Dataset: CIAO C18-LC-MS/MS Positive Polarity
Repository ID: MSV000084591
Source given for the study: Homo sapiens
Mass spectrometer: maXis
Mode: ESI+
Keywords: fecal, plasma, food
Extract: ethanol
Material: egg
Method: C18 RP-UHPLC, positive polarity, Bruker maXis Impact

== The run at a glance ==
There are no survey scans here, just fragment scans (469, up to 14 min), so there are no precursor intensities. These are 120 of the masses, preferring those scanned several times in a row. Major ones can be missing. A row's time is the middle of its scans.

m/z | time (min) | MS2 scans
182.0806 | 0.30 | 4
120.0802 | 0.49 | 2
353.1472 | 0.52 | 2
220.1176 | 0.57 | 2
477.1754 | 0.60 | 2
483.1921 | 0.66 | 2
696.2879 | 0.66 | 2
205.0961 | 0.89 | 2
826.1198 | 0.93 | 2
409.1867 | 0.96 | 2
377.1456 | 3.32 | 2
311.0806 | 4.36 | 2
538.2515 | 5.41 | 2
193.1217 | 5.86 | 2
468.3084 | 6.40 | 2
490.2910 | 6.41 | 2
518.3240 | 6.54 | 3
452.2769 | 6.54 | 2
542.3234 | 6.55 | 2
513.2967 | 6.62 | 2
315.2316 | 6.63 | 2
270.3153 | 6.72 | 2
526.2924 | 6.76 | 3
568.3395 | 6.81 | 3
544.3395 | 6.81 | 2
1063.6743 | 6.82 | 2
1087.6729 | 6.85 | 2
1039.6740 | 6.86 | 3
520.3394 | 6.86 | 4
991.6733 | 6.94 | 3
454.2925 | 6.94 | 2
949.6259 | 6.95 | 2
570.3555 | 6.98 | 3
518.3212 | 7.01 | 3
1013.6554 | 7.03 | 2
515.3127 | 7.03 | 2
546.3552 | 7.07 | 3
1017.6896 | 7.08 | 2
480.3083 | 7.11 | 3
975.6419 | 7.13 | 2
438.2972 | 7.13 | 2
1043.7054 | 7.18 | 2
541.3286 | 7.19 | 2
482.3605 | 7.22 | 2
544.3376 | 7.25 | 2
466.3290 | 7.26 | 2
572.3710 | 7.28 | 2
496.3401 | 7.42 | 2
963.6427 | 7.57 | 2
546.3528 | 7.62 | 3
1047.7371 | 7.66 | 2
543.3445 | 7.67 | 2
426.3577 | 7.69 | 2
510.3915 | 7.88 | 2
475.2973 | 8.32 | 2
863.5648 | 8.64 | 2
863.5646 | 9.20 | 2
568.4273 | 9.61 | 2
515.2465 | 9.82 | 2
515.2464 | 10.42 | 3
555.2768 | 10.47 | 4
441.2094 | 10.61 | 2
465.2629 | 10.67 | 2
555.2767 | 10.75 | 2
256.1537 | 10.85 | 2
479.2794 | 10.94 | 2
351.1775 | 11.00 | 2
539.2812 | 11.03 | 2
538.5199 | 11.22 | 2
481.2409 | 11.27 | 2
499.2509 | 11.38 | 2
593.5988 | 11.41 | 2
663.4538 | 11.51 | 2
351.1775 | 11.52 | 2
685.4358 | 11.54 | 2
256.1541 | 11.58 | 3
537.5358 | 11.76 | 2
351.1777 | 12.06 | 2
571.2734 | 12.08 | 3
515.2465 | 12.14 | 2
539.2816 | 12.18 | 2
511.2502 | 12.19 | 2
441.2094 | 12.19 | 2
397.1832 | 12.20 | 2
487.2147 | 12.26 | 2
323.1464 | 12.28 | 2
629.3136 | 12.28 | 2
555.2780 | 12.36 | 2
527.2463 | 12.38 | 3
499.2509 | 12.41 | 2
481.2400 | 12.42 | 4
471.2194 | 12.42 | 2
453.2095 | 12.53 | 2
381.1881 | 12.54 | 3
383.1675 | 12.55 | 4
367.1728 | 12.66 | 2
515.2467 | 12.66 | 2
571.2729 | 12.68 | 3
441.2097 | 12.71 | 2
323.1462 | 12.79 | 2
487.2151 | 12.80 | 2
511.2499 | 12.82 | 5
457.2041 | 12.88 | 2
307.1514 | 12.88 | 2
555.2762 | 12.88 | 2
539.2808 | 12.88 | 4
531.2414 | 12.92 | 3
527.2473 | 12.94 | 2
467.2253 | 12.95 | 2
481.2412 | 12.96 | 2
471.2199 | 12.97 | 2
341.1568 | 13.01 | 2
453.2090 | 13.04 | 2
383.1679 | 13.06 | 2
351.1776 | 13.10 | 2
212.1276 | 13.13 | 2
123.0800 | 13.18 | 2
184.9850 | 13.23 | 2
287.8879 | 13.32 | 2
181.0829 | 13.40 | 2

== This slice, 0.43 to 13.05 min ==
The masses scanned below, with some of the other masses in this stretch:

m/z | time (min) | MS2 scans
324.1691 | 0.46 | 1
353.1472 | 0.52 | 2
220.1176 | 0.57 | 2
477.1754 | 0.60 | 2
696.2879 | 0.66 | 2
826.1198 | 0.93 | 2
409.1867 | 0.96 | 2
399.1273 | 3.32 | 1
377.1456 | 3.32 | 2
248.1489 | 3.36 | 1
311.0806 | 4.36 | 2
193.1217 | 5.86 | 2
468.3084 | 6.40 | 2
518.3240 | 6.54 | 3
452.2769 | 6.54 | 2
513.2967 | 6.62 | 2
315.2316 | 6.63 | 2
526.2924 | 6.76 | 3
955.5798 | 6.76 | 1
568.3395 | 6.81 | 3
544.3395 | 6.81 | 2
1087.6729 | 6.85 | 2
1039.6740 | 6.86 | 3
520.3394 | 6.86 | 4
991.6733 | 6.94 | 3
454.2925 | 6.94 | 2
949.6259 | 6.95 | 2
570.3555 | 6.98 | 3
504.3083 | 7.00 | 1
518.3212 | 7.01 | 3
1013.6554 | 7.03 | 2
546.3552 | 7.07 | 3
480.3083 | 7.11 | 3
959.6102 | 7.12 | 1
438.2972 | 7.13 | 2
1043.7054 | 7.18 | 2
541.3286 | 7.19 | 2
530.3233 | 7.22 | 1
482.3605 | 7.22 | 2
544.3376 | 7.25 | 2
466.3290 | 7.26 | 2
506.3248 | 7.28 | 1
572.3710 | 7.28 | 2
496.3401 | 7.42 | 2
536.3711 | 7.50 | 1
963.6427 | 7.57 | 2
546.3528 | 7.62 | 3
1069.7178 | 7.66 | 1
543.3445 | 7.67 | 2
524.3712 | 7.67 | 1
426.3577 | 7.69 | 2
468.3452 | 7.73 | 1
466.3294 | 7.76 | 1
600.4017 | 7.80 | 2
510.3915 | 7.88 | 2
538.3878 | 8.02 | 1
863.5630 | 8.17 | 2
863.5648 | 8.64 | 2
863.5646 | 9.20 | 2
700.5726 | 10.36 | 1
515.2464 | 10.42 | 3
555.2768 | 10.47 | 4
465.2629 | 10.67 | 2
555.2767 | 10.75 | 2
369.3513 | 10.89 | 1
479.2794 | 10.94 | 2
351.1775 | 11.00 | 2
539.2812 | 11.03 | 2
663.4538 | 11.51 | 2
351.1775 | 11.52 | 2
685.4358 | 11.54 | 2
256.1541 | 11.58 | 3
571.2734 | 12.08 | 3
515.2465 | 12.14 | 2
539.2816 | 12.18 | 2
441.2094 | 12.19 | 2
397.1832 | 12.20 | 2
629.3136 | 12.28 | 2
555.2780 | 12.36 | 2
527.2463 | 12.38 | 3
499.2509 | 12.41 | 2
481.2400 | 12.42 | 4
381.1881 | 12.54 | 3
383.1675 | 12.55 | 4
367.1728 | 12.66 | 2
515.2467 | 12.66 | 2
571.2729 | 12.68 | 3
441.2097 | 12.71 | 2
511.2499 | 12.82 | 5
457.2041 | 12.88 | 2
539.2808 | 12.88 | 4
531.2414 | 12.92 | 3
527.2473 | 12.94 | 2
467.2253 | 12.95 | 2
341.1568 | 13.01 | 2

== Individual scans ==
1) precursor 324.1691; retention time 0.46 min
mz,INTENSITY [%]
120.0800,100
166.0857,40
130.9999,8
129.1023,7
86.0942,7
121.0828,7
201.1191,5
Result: Small ions: 129.1023 C6H13N2O+, 120.0800 C8H10N+. Formula: undetermined. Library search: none.

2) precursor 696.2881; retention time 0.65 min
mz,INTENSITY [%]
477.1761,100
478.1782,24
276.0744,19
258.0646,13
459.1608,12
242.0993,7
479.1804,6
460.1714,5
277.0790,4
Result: Formula candidates: C37H43N3NaO9+ 0.25. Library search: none.

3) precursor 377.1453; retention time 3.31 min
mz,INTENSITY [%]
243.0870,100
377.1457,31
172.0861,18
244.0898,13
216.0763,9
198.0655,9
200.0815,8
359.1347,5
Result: Riboflavin, C17H20N4O6, [M+H]+, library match (level 2). SMILES Cc1cc2nc3c(O)nc(=O)nc-3n(CC(O)C(O)C(O)CO)c2cc1C. Compound class: Pteridines and derivatives.
Peak assignments:
172.0861: C10H10N3+
198.0655: C11H8N3O+
200.0815: C11H10N3O+
243.0870: C12H11N4O2+ (piece *n1c2nc(=O)nc(O)c-2nc2cc(C)c(C)cc21)
359.1347: C17H19N4O5+
377.1457: precursor

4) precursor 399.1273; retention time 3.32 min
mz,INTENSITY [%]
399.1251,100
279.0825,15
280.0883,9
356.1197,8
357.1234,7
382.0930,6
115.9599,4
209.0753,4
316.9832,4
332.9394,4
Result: Appears at about the same time as scan 3, and the two masses fit one molecule, C17H20N4O6, as [M+H]+ there and [M+Na]+ here. Tentatively Riboflavin, Cc1cc2nc3c(=O)[nH]c(=O)nc-3n(CC(O)C(O)C(O)CO)c2cc1C (C17H20N4O6, [M+Na]+). (p = 0.69). Likely class: Pteridines and derivatives.
Candidates for C17H20N4O6 [M+Na]+, with the chance of each:
Riboflavin, Cc1cc2nc3c(=O)[nH]c(=O)nc-3n(CC(O)C(O)C(O)CO)c2cc1C, p=0.69
Cc1cc2nc(-c3nnco3)c(=O)n(CC(O)C(O)C(O)CO)c2cc1C, p=0.07
Cc1cc(CC(O)C(O)C(O)CO)c2nc3[nH]c(=O)[nH]c(=O)c3nc2c1C, p=0.05
other, p=0.19
Peak assignments:
279.0825: C12H16NaO6+
280.0883: C10H15N3NaO5+
356.1197: C16H19N3NaO5+
399.1251: precursor

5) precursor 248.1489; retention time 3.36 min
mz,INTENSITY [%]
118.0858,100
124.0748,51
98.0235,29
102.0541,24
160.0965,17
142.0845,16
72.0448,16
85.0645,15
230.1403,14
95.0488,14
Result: [M+H]+ of C11H21NO5, probably CCOC(=O)CCNC(=O)C(O)C(C)(C)CO. (p = 0.72). Likely class: Carboxylic acids and derivatives.
Candidates for C11H21NO5 [M+H]+, with the chance of each:
CCOC(=O)CCNC(=O)C(O)C(C)(C)CO, p=0.72
other, p=0.28
Peak assignments:
72.0448: C3H6NO+
85.0645: C5H9O+
95.0488: C6H7O+
98.0235: C4H4NO2+
102.0541: C4H8NO2+
118.0858: C5H12NO2+ (piece *NCCC(=O)OCC)
124.0748: C7H10NO+
160.0965: C7H14NO3+ (piece *CNC(=O)C(O)C(C)(C)CO)

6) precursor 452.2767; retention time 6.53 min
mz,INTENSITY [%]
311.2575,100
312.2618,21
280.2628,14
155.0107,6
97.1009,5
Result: [M+H]+ of LPE 16:1, C21H42NO7P (rule-based lipid annotation).
Peak assignments:
97.1009: C7H13+
155.0107: C3H8O5P+
280.2628: C18H34NO+
311.2575: C19H35O3+

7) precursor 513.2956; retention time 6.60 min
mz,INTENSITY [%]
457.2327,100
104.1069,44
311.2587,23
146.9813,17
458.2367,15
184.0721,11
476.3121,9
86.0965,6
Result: Mass differences fit C4H8 to 457.2327. Small ions: 104.1069 C5H14NO+, 86.0965 C5H12N+. Formula: undetermined. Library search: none.

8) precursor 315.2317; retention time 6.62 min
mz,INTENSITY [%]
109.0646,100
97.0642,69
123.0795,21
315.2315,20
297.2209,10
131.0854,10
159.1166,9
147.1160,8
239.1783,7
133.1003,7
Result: Tentatively progesterone, CC(=O)C1CCC2C3CCC4=CC(=O)CCC4(C)C3CCC12C (C21H30O2, [M+H]+). (p = 0.53). Likely class: Steroids and steroid derivatives.
Candidates for C21H30O2 [M+H]+, with the chance of each:
progesterone, CC(=O)C1CCC2C3CCC4=CC(=O)CCC4(C)C3CCC12C, p=0.53
CC(=O)C1CCC2C1CCC1(C)C2CCC2=CC(=O)CCC21C, p=0.16
CC(=O)C1CCC2C3CCC4=CC(=O)CCC4C3(C)CCC12C, p=0.06
CC(=O)C1CCC2C3CCC4=CCC(=O)CC4(C)C3CCC12C, p=0.04
other, p=0.21
Peak assignments:
97.0642: C6H9O+
109.0646: C7H9O+
123.0795: C8H11O+
131.0854: C10H11+
133.1003: C10H13+
147.1160: C11H15+
159.1166: C12H15+
239.1783: C18H23+
297.2209: C21H29O+
315.2315: precursor

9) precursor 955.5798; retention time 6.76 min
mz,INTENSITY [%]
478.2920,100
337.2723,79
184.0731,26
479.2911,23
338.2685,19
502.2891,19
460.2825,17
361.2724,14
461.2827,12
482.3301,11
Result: A weak lead: LPE 18:2, C23H44NO7P, [2M+H]+. This ion alone may not settle the call. (p = 0.66).
Peak assignments:
184.0731: C5H15NO4P+
337.2723: C21H37O3+
338.2685: C20H36NO3+
361.2724: C23H37O3+
460.2825: C30H38NO3+

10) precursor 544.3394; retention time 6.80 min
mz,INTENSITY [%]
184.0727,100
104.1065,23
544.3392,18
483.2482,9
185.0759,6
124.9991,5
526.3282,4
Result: LPC 20:4, C28H50NO7P, [M+H]+; lysophosphatidylcholine by its class-specific fragments.
Peak assignments:
104.1065: C5H14NO+
124.9991: C2H6O4P+
184.0727: C5H15NO4P+
526.3282: C28H49NO6P+
544.3392: precursor

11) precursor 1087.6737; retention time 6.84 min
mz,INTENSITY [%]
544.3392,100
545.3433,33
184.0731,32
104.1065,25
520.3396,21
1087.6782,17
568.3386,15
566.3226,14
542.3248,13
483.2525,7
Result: Elutes with scan 10, and the two masses fit one molecule, C28H50NO7P, as [M+H]+ there and [2M+H]+ here. So this ion is probably C56H101N2O14P2+.

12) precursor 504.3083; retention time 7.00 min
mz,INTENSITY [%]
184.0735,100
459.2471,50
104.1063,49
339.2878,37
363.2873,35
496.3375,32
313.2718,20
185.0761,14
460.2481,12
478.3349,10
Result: Best ion formula, uncertain: C25H47NO7P+. (p = 0.57).
Peak assignments:
104.1063: C5H14NO+
184.0735: C5H15NO4P+
313.2718: C19H37O3+
339.2878: C21H39O3+
363.2873: C23H39O3+
459.2471: C23H40O7P+

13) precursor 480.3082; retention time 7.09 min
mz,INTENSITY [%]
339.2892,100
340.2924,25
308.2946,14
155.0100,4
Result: Fragments are those of a lysophosphatidylethanolamine. Mass fits LPE 18:1, C23H46NO7P, as [M+H]+.
Peak assignments:
155.0100: C3H8O5P+
308.2946: C20H38NO+
339.2892: C21H39O3+

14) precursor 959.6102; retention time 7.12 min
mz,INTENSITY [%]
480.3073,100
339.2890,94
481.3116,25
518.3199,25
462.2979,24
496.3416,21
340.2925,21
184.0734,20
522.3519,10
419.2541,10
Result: Elutes with scan 13, and the two masses fit one molecule, C23H46NO7P, as [M+H]+ there and [2M+H]+ here. That would make the ion C46H93N2O14P2+.
Peak assignments:
184.0734: C5H15NO4P+
339.2890: C21H39O3+
419.2541: C21H40O6P+
462.2979: C30H40NO3+
496.3416: C31H46NO4+

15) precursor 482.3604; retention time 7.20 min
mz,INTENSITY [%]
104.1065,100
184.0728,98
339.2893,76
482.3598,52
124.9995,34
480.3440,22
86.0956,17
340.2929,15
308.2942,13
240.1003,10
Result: Level 3: C24H52NO6P | [M+H]+ | LPC O-16:0 or isomer. Compound class: ether lysophosphatidylcholine.
Peak assignments:
86.0956: C5H12N+
104.1065: C5H14NO+
124.9995: C2H6O4P+
184.0728: C5H15NO4P+
482.3598: precursor

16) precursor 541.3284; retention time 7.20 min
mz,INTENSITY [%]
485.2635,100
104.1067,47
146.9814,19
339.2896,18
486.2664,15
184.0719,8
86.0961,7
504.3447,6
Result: Mass differences fit C4H8 to 485.2635. Small ions: 104.1067 C5H14NO+, 86.0961 C5H12N+. Formula: undetermined. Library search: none.

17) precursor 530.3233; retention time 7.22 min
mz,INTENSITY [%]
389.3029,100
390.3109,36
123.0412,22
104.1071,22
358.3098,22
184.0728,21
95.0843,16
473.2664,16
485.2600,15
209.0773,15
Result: Ion formula C27H49NO7P+; adduct and structure open. (p = 0.99). Likely class: Glycerophospholipids.
Peak assignments:
95.0843: C7H11+
104.1071: C5H14NO+
184.0728: C5H15NO4P+
358.3098: C24H40NO+
389.3029: C25H41O3+
390.3109: C21H45NO3P+

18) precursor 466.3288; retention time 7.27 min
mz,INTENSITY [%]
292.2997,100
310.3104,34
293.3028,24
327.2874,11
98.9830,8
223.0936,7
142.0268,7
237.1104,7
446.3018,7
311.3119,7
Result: Probably LPE O-18:1, C23H48NO6P, as [M+H]+. (p = 0.86).
Peak assignments:
98.9830: H4O4P+
292.2997: C20H38N+
310.3104: C20H40NO+
327.2874: C20H39O3+

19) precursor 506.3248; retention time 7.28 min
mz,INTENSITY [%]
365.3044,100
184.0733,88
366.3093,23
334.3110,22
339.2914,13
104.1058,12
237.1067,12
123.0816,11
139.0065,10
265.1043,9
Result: Level 4: C25H49NO7P+.
Peak assignments:
104.1058: C5H14NO+
184.0733: C5H15NO4P+
339.2914: C24H37N+•
365.3044: C23H41O3+

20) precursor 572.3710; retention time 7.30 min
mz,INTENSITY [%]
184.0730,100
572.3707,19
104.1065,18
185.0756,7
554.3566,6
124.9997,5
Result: [M+H]+ of LPC 22:4, C30H54NO7P (rule-based lipid annotation).
Peak assignments:
104.1065: C5H14NO+
124.9997: C2H6O4P+
184.0730: C5H15NO4P+
554.3566: C30H53NO6P+
572.3707: precursor

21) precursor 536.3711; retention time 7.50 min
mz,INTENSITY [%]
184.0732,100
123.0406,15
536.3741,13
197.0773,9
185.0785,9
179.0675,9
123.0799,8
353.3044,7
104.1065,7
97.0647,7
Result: LPC 19:1, C27H54NO7P, [M+H]+; lysophosphatidylcholine by its class-specific fragments.
Peak assignments:
97.0647: C6H9O+
104.1065: C5H14NO+
123.0799: C8H11O+
184.0732: C5H15NO4P+
353.3044: C22H41O3+
536.3741: precursor

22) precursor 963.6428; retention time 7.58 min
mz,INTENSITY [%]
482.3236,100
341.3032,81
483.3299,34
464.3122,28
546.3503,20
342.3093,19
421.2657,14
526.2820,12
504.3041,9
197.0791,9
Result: Ion formula C46H97N2O14P2+; adduct and structure open. (p = 0.95). Likely class: Glycerophospholipids.
Peak assignments:
197.0791: C10H13O4+
341.3032: C21H41O3+
464.3122: C23H47NO6P+

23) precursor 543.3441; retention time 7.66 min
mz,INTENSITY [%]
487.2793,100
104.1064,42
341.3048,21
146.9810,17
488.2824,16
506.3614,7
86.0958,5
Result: Mass differences fit C4H8 to 487.2793. Small ions: 104.1064 C5H14NO+, 86.0958 C5H12N+. Formula: undetermined. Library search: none.

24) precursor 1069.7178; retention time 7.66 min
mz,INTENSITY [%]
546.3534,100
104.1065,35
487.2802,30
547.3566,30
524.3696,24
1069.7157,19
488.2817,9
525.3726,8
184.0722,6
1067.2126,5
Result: Ion formula C52H108N2NaO14P2+; adduct and structure open. Much of the strong signal is not assigned to this ion.

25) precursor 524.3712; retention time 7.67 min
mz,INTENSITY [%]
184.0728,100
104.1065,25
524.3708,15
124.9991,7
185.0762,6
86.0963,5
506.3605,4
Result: [M+H]+ of LPC 18:0, C26H54NO7P (rule-based lipid annotation).
Peak assignments:
86.0963: C5H12N+
104.1065: C5H14NO+
124.9991: C2H6O4P+
184.0728: C5H15NO4P+
506.3605: C26H53NO6P+
524.3708: precursor

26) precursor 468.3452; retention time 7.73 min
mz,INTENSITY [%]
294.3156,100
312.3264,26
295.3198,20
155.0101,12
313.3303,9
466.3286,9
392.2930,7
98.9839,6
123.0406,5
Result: Ion formula C23H51NO6P+; adduct and structure open.

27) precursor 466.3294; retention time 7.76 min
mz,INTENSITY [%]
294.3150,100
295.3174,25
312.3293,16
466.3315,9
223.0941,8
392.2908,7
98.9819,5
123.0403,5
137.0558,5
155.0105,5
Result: Likely formula C23H48NO6P ([M+H]+, ion C23H49NO6P+). (p = 0.94). Likely class: Glycerophospholipids.
Candidates for C23H48NO6P [M+H]+, with the chance of each:
CCCCCCCCC=CCCCCCCCCNCCOP(=O)(O)OCC(O)CO (in silico), p=0.09
other, p=0.91
Peak assignments:
155.0105: C3H8O5P+
294.3150: C20H40N+
392.2908: C20H43NO4P+
466.3315: precursor

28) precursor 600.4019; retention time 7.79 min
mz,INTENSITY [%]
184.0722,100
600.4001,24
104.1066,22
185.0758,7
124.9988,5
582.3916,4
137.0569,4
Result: lysophosphatidylcholine; LPC 24:4; C32H58NO7P; [M+H]+. Double-bond position and branching are not determined.
Peak assignments:
104.1066: C5H14NO+
124.9988: C2H6O4P+
184.0722: C5H15NO4P+
582.3916: C32H57NO6P+
600.4001: precursor

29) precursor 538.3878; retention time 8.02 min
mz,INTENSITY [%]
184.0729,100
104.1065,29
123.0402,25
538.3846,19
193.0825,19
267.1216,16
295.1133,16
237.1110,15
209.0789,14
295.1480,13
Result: lysophosphatidylcholine; LPC 19:0; C27H56NO7P; [M+H]+.
Peak assignments:
104.1065: C5H14NO+
184.0729: C5H15NO4P+
538.3846: precursor

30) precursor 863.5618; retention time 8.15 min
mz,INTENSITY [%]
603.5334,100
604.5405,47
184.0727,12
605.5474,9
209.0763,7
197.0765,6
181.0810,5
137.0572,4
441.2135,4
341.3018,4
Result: Likely formula C45H83O13P ([M+H]+, ion C45H84O13P+). (p = 0.91). Likely class: Glycerophospholipids.
Peak assignments:
603.5334: C39H71O4+
604.5405: C39H72O4+•
605.5474: C39H73O4+

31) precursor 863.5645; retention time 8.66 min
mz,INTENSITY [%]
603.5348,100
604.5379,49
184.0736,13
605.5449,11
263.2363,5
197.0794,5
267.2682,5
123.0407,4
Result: Ion formula C45H84O13P+; adduct and structure open.

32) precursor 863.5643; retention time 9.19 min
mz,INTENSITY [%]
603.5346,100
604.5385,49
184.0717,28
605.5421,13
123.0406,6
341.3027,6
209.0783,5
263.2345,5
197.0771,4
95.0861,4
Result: Likely formula C45H83O13P ([M+H]+, ion C45H84O13P+). (p = 0.92). Likely class: Glycerophospholipids.
Peak assignments:
95.0861: C7H11+
341.3027: C21H41O3+
603.5346: C39H71O4+

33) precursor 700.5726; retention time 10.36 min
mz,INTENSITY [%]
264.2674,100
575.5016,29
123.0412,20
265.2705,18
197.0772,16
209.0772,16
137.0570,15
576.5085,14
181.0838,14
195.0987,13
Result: Fragments are those of a hexosylceramide. Mass fits HexCer 18:1;O2/16:0, C40H77NO8, as [M+H]+.
Peak assignments:
264.2674: C18H34N+
575.5016: C37H67O4+
576.5085: C37H68O4+•

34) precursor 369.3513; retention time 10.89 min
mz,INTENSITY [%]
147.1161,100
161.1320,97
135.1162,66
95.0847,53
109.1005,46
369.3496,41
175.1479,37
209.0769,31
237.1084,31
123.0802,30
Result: Ion formula C27H45+; adduct and structure open. (p = 1.00). Likely class: Steroids and steroid derivatives.
Peak assignments:
95.0847: C7H11+
109.1005: C8H13+
135.1162: C10H15+
147.1161: C11H15+
161.1320: C12H17+
175.1479: C13H19+
369.3496: precursor

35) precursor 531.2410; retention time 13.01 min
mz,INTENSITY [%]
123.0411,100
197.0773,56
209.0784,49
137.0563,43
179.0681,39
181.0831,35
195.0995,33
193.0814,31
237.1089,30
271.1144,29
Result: Formula: undetermined. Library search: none.

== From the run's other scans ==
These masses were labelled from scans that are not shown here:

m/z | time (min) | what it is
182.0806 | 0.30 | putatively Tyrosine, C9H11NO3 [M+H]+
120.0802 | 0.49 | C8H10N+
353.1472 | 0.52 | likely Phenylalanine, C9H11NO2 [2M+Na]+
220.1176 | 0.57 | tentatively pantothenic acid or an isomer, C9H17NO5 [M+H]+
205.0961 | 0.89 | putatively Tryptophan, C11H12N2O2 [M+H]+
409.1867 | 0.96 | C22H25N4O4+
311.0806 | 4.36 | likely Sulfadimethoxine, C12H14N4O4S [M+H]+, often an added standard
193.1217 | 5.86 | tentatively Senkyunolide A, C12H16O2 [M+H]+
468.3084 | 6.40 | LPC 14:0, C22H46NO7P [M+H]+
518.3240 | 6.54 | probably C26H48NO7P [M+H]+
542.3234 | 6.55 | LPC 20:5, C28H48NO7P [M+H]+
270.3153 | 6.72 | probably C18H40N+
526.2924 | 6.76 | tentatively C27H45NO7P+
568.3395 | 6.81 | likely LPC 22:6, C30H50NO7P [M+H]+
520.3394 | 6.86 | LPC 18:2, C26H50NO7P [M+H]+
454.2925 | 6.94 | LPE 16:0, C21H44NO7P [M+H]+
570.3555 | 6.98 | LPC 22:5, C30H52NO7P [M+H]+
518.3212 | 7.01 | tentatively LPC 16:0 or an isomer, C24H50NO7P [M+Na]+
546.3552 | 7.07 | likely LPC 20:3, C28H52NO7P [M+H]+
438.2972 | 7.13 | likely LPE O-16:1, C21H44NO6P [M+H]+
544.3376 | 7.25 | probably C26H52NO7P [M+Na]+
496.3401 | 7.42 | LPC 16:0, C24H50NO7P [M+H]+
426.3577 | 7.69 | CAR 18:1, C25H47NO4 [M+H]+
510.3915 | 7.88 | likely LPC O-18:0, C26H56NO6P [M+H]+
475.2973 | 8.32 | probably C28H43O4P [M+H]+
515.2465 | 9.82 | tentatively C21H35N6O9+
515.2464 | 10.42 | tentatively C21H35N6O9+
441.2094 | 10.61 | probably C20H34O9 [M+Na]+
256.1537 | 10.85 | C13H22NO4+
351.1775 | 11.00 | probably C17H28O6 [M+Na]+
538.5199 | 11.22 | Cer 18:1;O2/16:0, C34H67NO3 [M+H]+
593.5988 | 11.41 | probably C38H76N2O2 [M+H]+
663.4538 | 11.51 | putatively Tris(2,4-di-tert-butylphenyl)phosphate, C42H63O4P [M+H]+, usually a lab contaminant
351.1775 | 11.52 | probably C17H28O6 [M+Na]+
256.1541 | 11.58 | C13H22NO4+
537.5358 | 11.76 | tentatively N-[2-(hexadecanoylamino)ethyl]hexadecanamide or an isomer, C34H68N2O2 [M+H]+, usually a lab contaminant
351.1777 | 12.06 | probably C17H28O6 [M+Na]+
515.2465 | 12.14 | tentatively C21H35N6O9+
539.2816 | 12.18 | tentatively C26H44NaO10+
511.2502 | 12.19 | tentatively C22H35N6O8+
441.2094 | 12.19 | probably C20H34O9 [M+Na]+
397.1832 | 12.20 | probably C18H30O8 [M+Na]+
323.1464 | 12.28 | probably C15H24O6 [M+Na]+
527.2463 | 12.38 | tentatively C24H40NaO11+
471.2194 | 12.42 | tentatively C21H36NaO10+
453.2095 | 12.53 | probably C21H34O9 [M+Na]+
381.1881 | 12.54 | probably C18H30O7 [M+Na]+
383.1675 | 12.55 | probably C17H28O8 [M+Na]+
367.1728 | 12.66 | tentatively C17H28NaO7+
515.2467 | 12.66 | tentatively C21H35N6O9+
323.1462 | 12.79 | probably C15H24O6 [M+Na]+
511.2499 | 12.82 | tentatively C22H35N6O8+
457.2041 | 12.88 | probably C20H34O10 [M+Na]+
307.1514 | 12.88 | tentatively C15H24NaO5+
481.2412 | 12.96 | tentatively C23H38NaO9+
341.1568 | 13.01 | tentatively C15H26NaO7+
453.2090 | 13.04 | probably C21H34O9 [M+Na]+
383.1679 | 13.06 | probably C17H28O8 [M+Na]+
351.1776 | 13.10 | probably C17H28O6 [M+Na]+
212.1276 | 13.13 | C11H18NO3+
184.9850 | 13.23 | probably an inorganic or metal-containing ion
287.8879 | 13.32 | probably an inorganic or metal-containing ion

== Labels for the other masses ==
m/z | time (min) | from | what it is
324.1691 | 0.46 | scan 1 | unlabelled
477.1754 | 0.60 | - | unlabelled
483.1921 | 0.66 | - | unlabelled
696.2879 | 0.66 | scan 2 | unlabelled
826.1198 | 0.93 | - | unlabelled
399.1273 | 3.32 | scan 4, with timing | probably [M+Na]+ of the molecule that gives 377.1456 (putatively Riboflavin)
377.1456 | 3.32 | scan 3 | putatively Riboflavin, C17H20N4O6 [M+H]+
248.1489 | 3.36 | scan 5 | likely CCOC(=O)CCNC(=O)C(O)C(C)(C)CO, C11H21NO5 [M+H]+
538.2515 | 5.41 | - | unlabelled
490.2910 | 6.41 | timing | probably [M+Na]+ of the molecule that gives 468.3084 (LPC 14:0)
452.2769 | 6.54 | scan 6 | LPE 16:1, C21H42NO7P [M+H]+
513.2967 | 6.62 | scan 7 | unlabelled
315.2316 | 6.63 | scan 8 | tentatively progesterone, C21H30O2 [M+H]+
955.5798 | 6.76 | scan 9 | tentatively LPE 18:2, C23H44NO7P [2M+H]+
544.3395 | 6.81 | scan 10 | LPC 20:4, C28H50NO7P [M+H]+
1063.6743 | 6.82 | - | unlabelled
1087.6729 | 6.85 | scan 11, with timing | probably [2M+H]+ of the molecule that gives 544.3395 (LPC 20:4)
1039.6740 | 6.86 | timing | probably [2M+H]+ of the molecule that gives 520.3394 (LPC 18:2)
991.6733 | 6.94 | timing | probably [2M+H]+ of the molecule that gives 518.3212 (tentatively LPC 16:0 or an isomer)
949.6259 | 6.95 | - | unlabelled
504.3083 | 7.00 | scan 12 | tentatively C25H47NO7P+
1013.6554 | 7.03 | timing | probably [2M+Na]+ of the molecule that gives 518.3212 (tentatively LPC 16:0 or an isomer)
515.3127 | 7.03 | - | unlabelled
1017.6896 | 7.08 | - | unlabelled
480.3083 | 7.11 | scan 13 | LPE 18:1, C23H46NO7P [M+H]+
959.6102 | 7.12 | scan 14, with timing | probably [2M+H]+ of the molecule that gives 480.3083 (LPE 18:1)
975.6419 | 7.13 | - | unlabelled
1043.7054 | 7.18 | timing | probably [2M+H]+ of the molecule that gives 544.3376 (C26H52NO7P)
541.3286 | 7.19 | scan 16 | unlabelled
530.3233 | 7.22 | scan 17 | C27H49NO7P+
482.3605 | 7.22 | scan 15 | tentatively LPC O-16:0 or an isomer, C24H52NO6P [M+H]+
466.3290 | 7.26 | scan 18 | likely LPE O-18:1, C23H48NO6P [M+H]+
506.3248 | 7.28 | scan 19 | C25H49NO7P+
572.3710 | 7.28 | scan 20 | LPC 22:4, C30H54NO7P [M+H]+
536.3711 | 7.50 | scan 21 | LPC 19:1, C27H54NO7P [M+H]+
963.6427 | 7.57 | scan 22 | C46H97N2O14P2+
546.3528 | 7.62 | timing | probably [M+Na]+ of the molecule that gives 524.3712 (LPC 18:0)
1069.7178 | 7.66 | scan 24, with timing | probably [2M+Na]+ of the molecule that gives 524.3712 (LPC 18:0)
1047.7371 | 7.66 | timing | probably [2M+H]+ of the molecule that gives 524.3712 (LPC 18:0)
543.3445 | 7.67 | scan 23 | unlabelled
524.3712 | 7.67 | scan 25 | LPC 18:0, C26H54NO7P [M+H]+
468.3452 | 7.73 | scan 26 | probably C23H51NO6P+
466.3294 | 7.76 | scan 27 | probably C23H48NO6P [M+H]+
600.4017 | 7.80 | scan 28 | LPC 24:4, C32H58NO7P [M+H]+
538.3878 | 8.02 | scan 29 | LPC 19:0, C27H56NO7P [M+H]+
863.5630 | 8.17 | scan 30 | probably C45H83O13P [M+H]+
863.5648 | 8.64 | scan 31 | probably C45H84O13P+
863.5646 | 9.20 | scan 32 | probably C45H83O13P [M+H]+
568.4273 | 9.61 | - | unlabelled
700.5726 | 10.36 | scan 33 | HexCer 18:1;O2/16:0, C40H77NO8 [M+H]+
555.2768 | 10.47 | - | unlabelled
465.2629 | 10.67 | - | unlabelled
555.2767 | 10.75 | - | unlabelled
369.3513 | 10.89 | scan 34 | C27H45+
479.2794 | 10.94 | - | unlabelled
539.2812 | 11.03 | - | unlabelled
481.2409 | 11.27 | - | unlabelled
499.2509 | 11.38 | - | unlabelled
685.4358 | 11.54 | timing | probably [M+Na]+ of the molecule that gives 663.4538 (putatively Tris(2,4-di-tert-butylphenyl)phosphate), usually a lab contaminant
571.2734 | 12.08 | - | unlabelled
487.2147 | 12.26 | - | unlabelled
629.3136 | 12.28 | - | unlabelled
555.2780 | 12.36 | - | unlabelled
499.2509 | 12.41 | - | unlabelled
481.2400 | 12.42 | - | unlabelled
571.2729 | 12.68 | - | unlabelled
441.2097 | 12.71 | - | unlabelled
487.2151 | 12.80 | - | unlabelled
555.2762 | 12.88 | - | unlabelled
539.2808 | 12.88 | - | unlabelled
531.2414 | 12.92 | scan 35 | unlabelled
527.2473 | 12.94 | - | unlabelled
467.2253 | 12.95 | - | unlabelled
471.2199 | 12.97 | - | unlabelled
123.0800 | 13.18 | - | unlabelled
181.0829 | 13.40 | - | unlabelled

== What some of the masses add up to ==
- At 3.32 min, 2 masses probably come from one molecule, putatively Riboflavin (C17H20N4O6): 377.1456 [M+H]+ and 399.1273 [M+Na]+.
- At 6.40 min, 2 masses probably come from one molecule, LPC 14:0 (C22H46NO7P): 468.3084 [M+H]+ and 490.2910 [M+Na]+.
- At 6.81 min, 2 masses probably come from one molecule, LPC 20:4 (C28H50NO7P): 544.3395 [M+H]+ and 1087.6729 [2M+H]+.
- At 6.86 min, 2 masses probably come from one molecule, LPC 18:2 (C26H50NO7P): 520.3394 [M+H]+ and 1039.6740 [2M+H]+.
- At 7.01 min, 3 masses probably come from one molecule, tentatively LPC 16:0 or an isomer (C24H50NO7P): 518.3212 [M+Na]+, 991.6733 [2M+H]+ and 1013.6554 [2M+Na]+.
- At 7.11 min, 2 masses probably come from one molecule, LPE 18:1 (C23H46NO7P): 480.3083 [M+H]+ and 959.6102 [2M+H]+.
- At 7.25 min, 2 masses probably come from one molecule, C26H52NO7P: 544.3376 [M+Na]+ and 1043.7054 [2M+H]+.
- At 7.67 min, 4 masses probably come from one molecule, LPC 18:0 (C26H54NO7P): 524.3712 [M+H]+, 546.3528 [M+Na]+, 1047.7371 [2M+H]+ and 1069.7178 [2M+Na]+.
- At 11.51 min, 2 masses probably come from one molecule, putatively Tris(2,4-di-tert-butylphenyl)phosphate (C42H63O4P), usually a lab contaminant: 663.4538 [M+H]+ and 685.4358 [M+Na]+.